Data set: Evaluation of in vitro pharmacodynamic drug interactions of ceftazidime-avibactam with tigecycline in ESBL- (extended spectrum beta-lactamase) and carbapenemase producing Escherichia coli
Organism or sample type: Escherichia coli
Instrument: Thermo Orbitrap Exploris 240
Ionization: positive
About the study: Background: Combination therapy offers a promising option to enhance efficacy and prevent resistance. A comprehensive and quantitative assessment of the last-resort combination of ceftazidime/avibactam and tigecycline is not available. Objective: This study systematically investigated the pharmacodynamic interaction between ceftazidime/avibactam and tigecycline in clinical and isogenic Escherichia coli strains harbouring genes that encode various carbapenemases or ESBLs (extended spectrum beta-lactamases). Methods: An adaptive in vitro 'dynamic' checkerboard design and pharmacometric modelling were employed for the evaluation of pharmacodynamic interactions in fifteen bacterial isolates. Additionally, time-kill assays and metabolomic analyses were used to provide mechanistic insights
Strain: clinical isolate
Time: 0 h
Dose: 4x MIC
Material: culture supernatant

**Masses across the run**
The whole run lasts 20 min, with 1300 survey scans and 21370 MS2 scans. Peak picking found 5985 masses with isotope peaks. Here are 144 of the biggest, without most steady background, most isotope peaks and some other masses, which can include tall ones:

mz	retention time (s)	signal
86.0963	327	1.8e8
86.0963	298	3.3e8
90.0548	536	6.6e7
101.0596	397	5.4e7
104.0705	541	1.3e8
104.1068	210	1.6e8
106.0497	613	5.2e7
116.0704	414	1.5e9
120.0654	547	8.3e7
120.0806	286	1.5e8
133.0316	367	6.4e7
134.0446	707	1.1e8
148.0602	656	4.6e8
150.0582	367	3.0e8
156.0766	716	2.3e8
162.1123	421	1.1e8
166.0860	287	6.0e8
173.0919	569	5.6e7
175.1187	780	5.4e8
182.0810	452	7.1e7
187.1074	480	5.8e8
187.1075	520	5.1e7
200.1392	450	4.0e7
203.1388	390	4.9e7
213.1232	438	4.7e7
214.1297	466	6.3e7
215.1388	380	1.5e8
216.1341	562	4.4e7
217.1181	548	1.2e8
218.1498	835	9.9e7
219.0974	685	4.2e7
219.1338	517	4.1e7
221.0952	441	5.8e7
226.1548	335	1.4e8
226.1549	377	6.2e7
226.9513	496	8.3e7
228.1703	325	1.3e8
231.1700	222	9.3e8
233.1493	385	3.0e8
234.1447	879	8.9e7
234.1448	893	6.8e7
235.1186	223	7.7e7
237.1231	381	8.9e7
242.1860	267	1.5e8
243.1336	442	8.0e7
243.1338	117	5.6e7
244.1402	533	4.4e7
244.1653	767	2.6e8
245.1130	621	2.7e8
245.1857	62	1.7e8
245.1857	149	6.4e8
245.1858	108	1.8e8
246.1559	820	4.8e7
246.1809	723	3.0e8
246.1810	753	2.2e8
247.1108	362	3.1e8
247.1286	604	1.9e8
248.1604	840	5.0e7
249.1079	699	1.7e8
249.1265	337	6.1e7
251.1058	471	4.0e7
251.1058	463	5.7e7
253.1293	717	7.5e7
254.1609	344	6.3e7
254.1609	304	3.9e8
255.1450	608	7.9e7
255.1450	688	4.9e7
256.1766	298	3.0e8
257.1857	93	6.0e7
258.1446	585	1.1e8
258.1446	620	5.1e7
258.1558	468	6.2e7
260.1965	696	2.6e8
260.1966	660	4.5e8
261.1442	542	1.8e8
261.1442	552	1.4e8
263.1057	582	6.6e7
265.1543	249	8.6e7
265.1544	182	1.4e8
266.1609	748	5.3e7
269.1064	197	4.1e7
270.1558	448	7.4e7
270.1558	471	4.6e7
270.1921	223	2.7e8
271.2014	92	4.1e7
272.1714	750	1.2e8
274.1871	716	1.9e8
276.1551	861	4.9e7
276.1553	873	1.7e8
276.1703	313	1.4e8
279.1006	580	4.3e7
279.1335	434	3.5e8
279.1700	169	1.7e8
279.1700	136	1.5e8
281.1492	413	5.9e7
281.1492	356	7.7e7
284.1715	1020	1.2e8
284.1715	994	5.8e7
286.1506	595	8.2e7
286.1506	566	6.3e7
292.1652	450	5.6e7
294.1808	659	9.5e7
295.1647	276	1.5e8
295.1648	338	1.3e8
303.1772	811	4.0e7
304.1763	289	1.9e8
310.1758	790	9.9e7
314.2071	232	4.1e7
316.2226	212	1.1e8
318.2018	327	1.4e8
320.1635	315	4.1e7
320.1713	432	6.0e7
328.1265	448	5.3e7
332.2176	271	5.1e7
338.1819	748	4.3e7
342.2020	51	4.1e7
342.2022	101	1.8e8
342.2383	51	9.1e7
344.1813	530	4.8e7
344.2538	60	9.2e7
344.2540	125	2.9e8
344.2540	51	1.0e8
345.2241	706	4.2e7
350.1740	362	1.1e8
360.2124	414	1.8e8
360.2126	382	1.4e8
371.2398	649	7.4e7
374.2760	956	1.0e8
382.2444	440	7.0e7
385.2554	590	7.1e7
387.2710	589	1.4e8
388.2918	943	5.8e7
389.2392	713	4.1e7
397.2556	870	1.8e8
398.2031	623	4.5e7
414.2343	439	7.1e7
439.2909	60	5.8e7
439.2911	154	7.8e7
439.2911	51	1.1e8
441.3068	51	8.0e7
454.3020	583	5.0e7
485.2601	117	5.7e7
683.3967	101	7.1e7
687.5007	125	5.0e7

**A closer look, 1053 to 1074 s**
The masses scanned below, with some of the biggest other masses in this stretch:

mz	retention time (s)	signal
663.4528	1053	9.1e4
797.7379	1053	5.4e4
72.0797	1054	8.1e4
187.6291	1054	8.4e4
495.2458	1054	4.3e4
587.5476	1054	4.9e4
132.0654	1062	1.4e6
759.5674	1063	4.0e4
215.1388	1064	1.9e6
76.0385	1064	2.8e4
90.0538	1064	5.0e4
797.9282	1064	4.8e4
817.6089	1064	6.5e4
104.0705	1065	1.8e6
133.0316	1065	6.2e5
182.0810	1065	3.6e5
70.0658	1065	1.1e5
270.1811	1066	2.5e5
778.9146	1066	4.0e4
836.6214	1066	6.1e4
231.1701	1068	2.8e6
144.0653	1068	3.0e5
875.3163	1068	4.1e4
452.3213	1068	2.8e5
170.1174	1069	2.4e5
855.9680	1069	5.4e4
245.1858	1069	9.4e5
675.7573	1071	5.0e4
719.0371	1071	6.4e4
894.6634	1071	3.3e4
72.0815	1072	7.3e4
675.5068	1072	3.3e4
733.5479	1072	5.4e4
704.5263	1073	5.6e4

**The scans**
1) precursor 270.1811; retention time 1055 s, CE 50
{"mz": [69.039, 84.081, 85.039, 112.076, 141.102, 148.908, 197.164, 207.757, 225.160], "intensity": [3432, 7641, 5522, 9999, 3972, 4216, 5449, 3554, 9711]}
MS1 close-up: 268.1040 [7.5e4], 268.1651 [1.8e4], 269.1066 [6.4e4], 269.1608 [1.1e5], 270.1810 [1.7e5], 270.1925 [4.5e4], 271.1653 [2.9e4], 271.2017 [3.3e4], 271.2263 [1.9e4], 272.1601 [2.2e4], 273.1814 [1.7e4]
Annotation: Tentative composition C13H24N3O3+. This scan alone may not settle the call.
Peak assignments:
  m/z 84.081 C5H10N+
  m/z 85.039 C3H5N2O+
  m/z 112.076 C6H10NO+
  m/z 141.102 C7H13N2O+
  m/z 197.164 C11H21N2O+
  m/z 225.160 C12H21N2O2+

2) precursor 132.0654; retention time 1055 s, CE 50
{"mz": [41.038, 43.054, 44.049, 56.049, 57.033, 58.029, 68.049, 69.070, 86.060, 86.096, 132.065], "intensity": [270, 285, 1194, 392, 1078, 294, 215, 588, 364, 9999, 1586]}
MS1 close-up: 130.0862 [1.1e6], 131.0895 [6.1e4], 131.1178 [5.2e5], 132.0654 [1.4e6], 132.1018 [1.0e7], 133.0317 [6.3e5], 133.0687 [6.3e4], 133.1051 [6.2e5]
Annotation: Composition C5H10NO3+; not identified further. Much of the strong signal is not assigned to this ion. The spectrum may be mixed.

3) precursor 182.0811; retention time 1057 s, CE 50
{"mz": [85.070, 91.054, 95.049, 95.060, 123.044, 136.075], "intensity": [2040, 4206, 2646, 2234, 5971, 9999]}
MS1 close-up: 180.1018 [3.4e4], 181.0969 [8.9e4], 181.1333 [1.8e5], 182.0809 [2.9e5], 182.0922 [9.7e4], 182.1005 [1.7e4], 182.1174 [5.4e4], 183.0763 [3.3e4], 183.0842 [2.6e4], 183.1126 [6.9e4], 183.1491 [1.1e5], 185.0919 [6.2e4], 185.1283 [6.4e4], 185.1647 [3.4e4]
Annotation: Likely Tyrosine, NC(Cc1ccc(O)cc1)C(=O)O (C9H11NO3, [M+H]+). Likely class: Carboxylic acids and derivatives.
Structure candidates for C9H11NO3 [M+H]+, most likely first:
  Tyrosine, NC(Cc1ccc(O)cc1)C(=O)O (89%)
  something else (11%)
Peak assignments:
  m/z 91.054 C7H7+ benzyl/tropylium
  m/z 95.049 C6H7O+
  m/z 123.044 C7H7O2+
  m/z 136.075 C8H10NO+ tyrosine immonium

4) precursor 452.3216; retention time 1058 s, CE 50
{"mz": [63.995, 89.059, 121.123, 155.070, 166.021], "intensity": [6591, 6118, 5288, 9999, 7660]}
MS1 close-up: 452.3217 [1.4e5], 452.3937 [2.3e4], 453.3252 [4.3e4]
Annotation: Likely Bis[2-(2-butoxyethoxy)ethyl] hexandioate, CCCCOCCOCCOC(=O)CCCCC(=O)OCCOCCOCCCC or a close isomer (C22H42O8, [M+NH4]+). This scan alone may not settle the call.
Structure candidates for C22H42O8 [M+NH4]+, most likely first:
  Bis[2-(2-butoxyethoxy)ethyl] hexandioate, CCCCOCCOCCOC(=O)CCCCC(=O)OCCOCCOCCCC (47%)
  bis[2-(2-butoxyethoxy)ethyl] 3-methylpentanedioate, CCCCOCCOCCOC(=O)CC(C)CC(=O)OCCOCCOCCCC (7%)
  bis[2-(2-butoxyethoxy)ethyl] 2,3-dimethylbutanedioate, CCCCOCCOCCOC(=O)C(C)C(C)C(=O)OCCOCCOCCCC (4%)
  bis[2-(2-butoxyethoxy)ethyl] 2-methylpentanedioate, CCCCOCCOCCOC(=O)CCC(C)C(=O)OCCOCCOCCCC (3%)
  something else (39%)
Peak assignments:
  m/z 63.995 C4O+•
  m/z 89.059 C4H9O2+
  m/z 155.070 C8H11O3+

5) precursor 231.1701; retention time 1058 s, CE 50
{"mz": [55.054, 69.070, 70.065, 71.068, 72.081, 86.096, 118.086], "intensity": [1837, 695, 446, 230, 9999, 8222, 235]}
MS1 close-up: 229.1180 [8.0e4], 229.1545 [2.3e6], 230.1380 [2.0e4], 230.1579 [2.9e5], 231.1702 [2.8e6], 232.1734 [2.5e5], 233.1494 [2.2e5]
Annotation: [M+H]+ of C11H22N2O3; a weak lead is ValylIsoleucine, CCC(C)C(NC(=O)C(N)C(C)C)C(=O)O or something close to it. Likely class: Carboxylic acids and derivatives.
Peak assignments:
  m/z 55.054 C4H7+
  m/z 69.070 C5H9+
  m/z 70.065 C4H8N+
  m/z 72.081 C4H10N+
  m/z 86.096 C5H12N+

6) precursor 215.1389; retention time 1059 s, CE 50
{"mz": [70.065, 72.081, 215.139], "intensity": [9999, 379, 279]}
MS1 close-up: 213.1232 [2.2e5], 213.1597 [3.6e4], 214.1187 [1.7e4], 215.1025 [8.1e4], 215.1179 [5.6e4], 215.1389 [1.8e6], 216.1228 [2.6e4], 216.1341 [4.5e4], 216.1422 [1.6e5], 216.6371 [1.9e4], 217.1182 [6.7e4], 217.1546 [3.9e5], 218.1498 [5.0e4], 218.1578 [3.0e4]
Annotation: Likely H-Pro-Val-OH, CC(C)C(NC(=O)C1CCCN1)C(=O)O or a close isomer (C10H18N2O3, [M+H]+). Likely class: Carboxylic acids and derivatives.
Peak assignments:
  m/z 70.065 C4H8N+
  m/z 215.139 C10H19N2O3+ (precursor)

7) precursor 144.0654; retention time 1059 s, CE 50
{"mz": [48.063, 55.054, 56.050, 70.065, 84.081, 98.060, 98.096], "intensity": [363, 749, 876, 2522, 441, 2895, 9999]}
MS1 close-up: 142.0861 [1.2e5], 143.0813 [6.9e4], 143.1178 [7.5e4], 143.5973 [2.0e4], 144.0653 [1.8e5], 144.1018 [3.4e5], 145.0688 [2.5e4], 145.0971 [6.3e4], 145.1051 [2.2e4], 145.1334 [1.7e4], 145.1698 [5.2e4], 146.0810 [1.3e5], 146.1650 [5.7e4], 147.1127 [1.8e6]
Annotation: Likely formula C6H9NO3 ([M+H]+, ion C6H10NO3+). Much of the strong signal is not assigned to this ion. The spectrum may be mixed.

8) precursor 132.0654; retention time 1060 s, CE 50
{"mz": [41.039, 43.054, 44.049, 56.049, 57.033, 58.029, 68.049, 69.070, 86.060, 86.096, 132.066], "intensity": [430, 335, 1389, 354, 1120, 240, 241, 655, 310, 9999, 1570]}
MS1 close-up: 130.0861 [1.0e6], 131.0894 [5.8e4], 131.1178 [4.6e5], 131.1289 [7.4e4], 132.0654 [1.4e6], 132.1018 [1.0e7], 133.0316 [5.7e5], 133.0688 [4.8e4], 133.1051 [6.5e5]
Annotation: Composition C5H10NO3+; not identified further. Much of the strong signal is not assigned to this ion. The spectrum may be mixed.

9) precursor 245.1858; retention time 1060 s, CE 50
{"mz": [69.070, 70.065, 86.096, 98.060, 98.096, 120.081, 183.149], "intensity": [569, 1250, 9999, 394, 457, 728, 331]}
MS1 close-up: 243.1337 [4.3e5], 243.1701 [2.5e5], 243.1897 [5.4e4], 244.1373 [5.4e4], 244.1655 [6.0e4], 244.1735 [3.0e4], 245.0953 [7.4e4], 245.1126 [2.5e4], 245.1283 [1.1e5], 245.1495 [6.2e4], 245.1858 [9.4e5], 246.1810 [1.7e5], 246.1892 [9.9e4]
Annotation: [M+H]+ of C12H24N2O3; a weak lead is H-Leu-Ile-OH, CCC(C)C(NC(=O)C(N)CC(C)C)C(=O)O or something close to it. Likely class: Carboxylic acids and derivatives.
Peak assignments:
  m/z 69.070 C5H9+
  m/z 70.065 C4H8N+
  m/z 86.096 C5H12N+
  m/z 98.096 C6H12N+
  m/z 120.081 C8H10N+

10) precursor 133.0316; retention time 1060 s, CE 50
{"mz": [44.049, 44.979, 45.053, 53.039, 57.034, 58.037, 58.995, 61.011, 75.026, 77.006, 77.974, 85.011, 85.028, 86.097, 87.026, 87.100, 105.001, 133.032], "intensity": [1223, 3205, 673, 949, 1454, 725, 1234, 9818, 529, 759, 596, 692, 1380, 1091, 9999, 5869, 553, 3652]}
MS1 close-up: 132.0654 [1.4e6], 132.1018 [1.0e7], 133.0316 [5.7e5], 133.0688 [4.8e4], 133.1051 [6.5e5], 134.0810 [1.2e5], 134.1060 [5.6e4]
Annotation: Losses from the precursor: CH2O2 to 87.026. Low-mass fragments fit 85.028 C4H5O2+, 57.034 C3H5O+, 53.039 C4H5+. The spectrum may be mixed.

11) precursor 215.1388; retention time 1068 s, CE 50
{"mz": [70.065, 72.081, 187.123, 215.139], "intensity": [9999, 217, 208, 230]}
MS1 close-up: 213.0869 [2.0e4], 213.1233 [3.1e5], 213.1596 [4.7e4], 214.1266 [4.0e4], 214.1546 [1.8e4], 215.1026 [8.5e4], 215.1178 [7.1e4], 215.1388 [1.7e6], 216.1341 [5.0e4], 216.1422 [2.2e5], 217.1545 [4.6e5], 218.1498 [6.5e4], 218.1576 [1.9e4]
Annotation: Likely H-Pro-Val-OH, CC(C)C(NC(=O)C1CCCN1)C(=O)O or a close isomer (C10H18N2O3, [M+H]+). Likely class: Carboxylic acids and derivatives.
Peak assignments:
  m/z 70.065 C4H8N+
  m/z 215.139 C10H19N2O3+ (precursor)

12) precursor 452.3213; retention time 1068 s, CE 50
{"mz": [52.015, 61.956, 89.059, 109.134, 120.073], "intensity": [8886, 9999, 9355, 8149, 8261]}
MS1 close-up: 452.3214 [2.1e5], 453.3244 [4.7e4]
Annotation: Composition C22H46NO8+; not identified further. This scan alone may not settle the call. Much of the strong signal is not assigned to this ion.

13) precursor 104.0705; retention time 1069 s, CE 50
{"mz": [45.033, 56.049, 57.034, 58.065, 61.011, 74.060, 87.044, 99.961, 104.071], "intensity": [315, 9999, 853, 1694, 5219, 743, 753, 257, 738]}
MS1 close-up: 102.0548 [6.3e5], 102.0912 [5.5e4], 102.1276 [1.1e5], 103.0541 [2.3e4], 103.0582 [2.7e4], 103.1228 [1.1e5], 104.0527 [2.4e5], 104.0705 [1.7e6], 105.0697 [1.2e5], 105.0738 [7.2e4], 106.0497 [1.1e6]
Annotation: Likely formula C4H9NO2 ([M+H]+, ion C4H10NO2+).
Structure candidates for C4H9NO2 [M+H]+, most likely first:
  (3-aminooxetan-3-yl)methanol, NC1(CO)COC1 (11%)
  something else (89%)
Peak assignments:
  m/z 56.049 C3H6N+
  m/z 57.034 C3H5O+
  m/z 58.065 C3H8N+
  m/z 74.060 C3H8NO+
  m/z 87.044 C4H7O2+
  m/z 104.071 C4H10NO2+ (precursor)

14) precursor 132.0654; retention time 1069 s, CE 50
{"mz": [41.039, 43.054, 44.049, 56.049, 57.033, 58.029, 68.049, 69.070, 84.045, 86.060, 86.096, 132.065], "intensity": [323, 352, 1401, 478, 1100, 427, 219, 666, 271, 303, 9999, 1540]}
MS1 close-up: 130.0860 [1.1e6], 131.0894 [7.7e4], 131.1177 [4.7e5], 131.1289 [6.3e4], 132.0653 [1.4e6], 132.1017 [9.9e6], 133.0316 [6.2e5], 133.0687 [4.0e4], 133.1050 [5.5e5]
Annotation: Composition C5H10NO3+; not identified further. Much of the strong signal is not assigned to this ion. The spectrum may be mixed.

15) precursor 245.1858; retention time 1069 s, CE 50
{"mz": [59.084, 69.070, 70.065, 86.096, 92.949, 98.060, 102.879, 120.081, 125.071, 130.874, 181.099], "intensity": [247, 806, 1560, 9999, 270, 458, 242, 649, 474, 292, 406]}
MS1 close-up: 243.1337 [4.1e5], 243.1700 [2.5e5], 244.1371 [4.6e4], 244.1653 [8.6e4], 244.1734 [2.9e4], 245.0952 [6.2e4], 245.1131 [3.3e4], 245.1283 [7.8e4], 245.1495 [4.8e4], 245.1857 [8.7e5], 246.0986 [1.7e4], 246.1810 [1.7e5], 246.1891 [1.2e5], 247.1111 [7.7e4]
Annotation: [M+H]+ of C12H24N2O3; a weak lead is H-Leu-Ile-OH, CCC(C)C(NC(=O)C(N)CC(C)C)C(=O)O or something close to it. Likely class: Carboxylic acids and derivatives.
Peak assignments:
  m/z 69.070 C5H9+
  m/z 70.065 C4H8N+
  m/z 86.096 C5H12N+
  m/z 98.060 C5H8NO+
  m/z 120.081 C8H10N+
  m/z 125.071 C6H9N2O+

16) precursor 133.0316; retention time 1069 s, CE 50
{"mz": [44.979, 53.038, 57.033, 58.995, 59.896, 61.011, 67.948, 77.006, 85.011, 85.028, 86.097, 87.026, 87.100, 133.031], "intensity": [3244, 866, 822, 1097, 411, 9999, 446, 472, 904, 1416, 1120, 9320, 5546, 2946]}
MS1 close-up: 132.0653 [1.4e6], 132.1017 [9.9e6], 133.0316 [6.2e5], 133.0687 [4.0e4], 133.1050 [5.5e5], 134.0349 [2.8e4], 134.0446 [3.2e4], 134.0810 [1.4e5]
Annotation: Losses from the precursor: CH2O2 to 87.026. Low-mass fragments fit 85.028 C4H5O2+, 57.033 C3H5O+, 53.038 C4H5+. The spectrum may be mixed.

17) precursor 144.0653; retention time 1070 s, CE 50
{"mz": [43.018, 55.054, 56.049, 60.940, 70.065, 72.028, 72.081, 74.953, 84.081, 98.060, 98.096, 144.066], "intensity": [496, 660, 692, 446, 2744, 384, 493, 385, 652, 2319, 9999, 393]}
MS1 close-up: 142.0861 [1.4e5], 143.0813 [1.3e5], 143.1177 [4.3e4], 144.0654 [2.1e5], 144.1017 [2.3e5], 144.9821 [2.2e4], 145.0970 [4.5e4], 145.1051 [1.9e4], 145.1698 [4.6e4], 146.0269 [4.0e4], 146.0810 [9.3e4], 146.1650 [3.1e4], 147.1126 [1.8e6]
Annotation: Likely formula C6H9NO3 ([M+H]+, ion C6H10NO3+). Much of the strong signal is not assigned to this ion. The spectrum may be mixed.

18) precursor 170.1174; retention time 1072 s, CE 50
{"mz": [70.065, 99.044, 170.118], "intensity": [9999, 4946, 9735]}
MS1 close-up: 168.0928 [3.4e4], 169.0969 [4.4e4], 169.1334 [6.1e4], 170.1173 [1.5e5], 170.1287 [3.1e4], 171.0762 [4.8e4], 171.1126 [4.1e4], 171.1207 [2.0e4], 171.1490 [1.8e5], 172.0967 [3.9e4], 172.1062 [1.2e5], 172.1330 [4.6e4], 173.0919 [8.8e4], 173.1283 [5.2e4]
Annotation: Likely formula C9H15NO2 ([M+H]+, ion C9H16NO2+).
Structure candidates for C9H15NO2 [M+H]+, most likely first:
  2-methyl-4-pyrrolidin-1-ylbut-2-enoic acid, CC(=CCN1CCCC1)C(=O)O (32%)
  something else (68%)
Peak assignments:
  m/z 70.065 C4H8N+
  m/z 99.044 C5H7O2+
  m/z 170.118 C9H16NO2+ (precursor)

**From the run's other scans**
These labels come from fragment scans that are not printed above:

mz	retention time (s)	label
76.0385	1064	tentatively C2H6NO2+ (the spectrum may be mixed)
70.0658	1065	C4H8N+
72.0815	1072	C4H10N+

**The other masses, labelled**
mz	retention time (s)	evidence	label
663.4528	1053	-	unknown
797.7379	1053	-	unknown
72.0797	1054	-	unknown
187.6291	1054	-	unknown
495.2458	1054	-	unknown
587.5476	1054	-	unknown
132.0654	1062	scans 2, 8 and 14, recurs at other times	probably C5H10NO3+ (the spectrum may be mixed) (perhaps background, or a peak's tail)
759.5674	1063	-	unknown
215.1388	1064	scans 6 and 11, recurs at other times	likely H-Pro-Val-OH or an isomer, C10H18N2O3 [M+H]+ (perhaps background, or a peak's tail)
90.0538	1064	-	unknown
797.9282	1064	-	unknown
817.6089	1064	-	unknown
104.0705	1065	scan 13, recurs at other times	probably C4H9NO2 [M+H]+ (perhaps background, or a peak's tail)
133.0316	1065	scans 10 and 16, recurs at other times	unknown (perhaps background, or a peak's tail)
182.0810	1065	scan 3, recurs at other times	likely Tyrosine, C9H11NO3 [M+H]+ (perhaps background, or a peak's tail)
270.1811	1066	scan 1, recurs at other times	tentatively C13H24N3O3+ (perhaps background, or a peak's tail)
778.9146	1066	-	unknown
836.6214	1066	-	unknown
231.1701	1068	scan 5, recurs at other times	tentatively ValylIsoleucine or an isomer, C11H22N2O3 [M+H]+ (perhaps background, or a peak's tail)
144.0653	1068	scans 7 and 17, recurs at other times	probably C6H9NO3 [M+H]+ (the spectrum may be mixed) (perhaps background, or a peak's tail)
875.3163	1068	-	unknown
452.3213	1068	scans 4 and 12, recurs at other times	likely Bis[2-(2-butoxyethoxy)ethyl] hexandioate or an isomer, C22H42O8 [M+NH4]+, usually a lab contaminant (perhaps background, or a peak's tail)
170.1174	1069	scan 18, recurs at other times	probably C9H15NO2 [M+H]+ (perhaps background, or a peak's tail)
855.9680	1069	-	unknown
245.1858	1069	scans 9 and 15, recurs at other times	tentatively H-Leu-Ile-OH or an isomer, C12H24N2O3 [M+H]+ (perhaps background, or a peak's tail)
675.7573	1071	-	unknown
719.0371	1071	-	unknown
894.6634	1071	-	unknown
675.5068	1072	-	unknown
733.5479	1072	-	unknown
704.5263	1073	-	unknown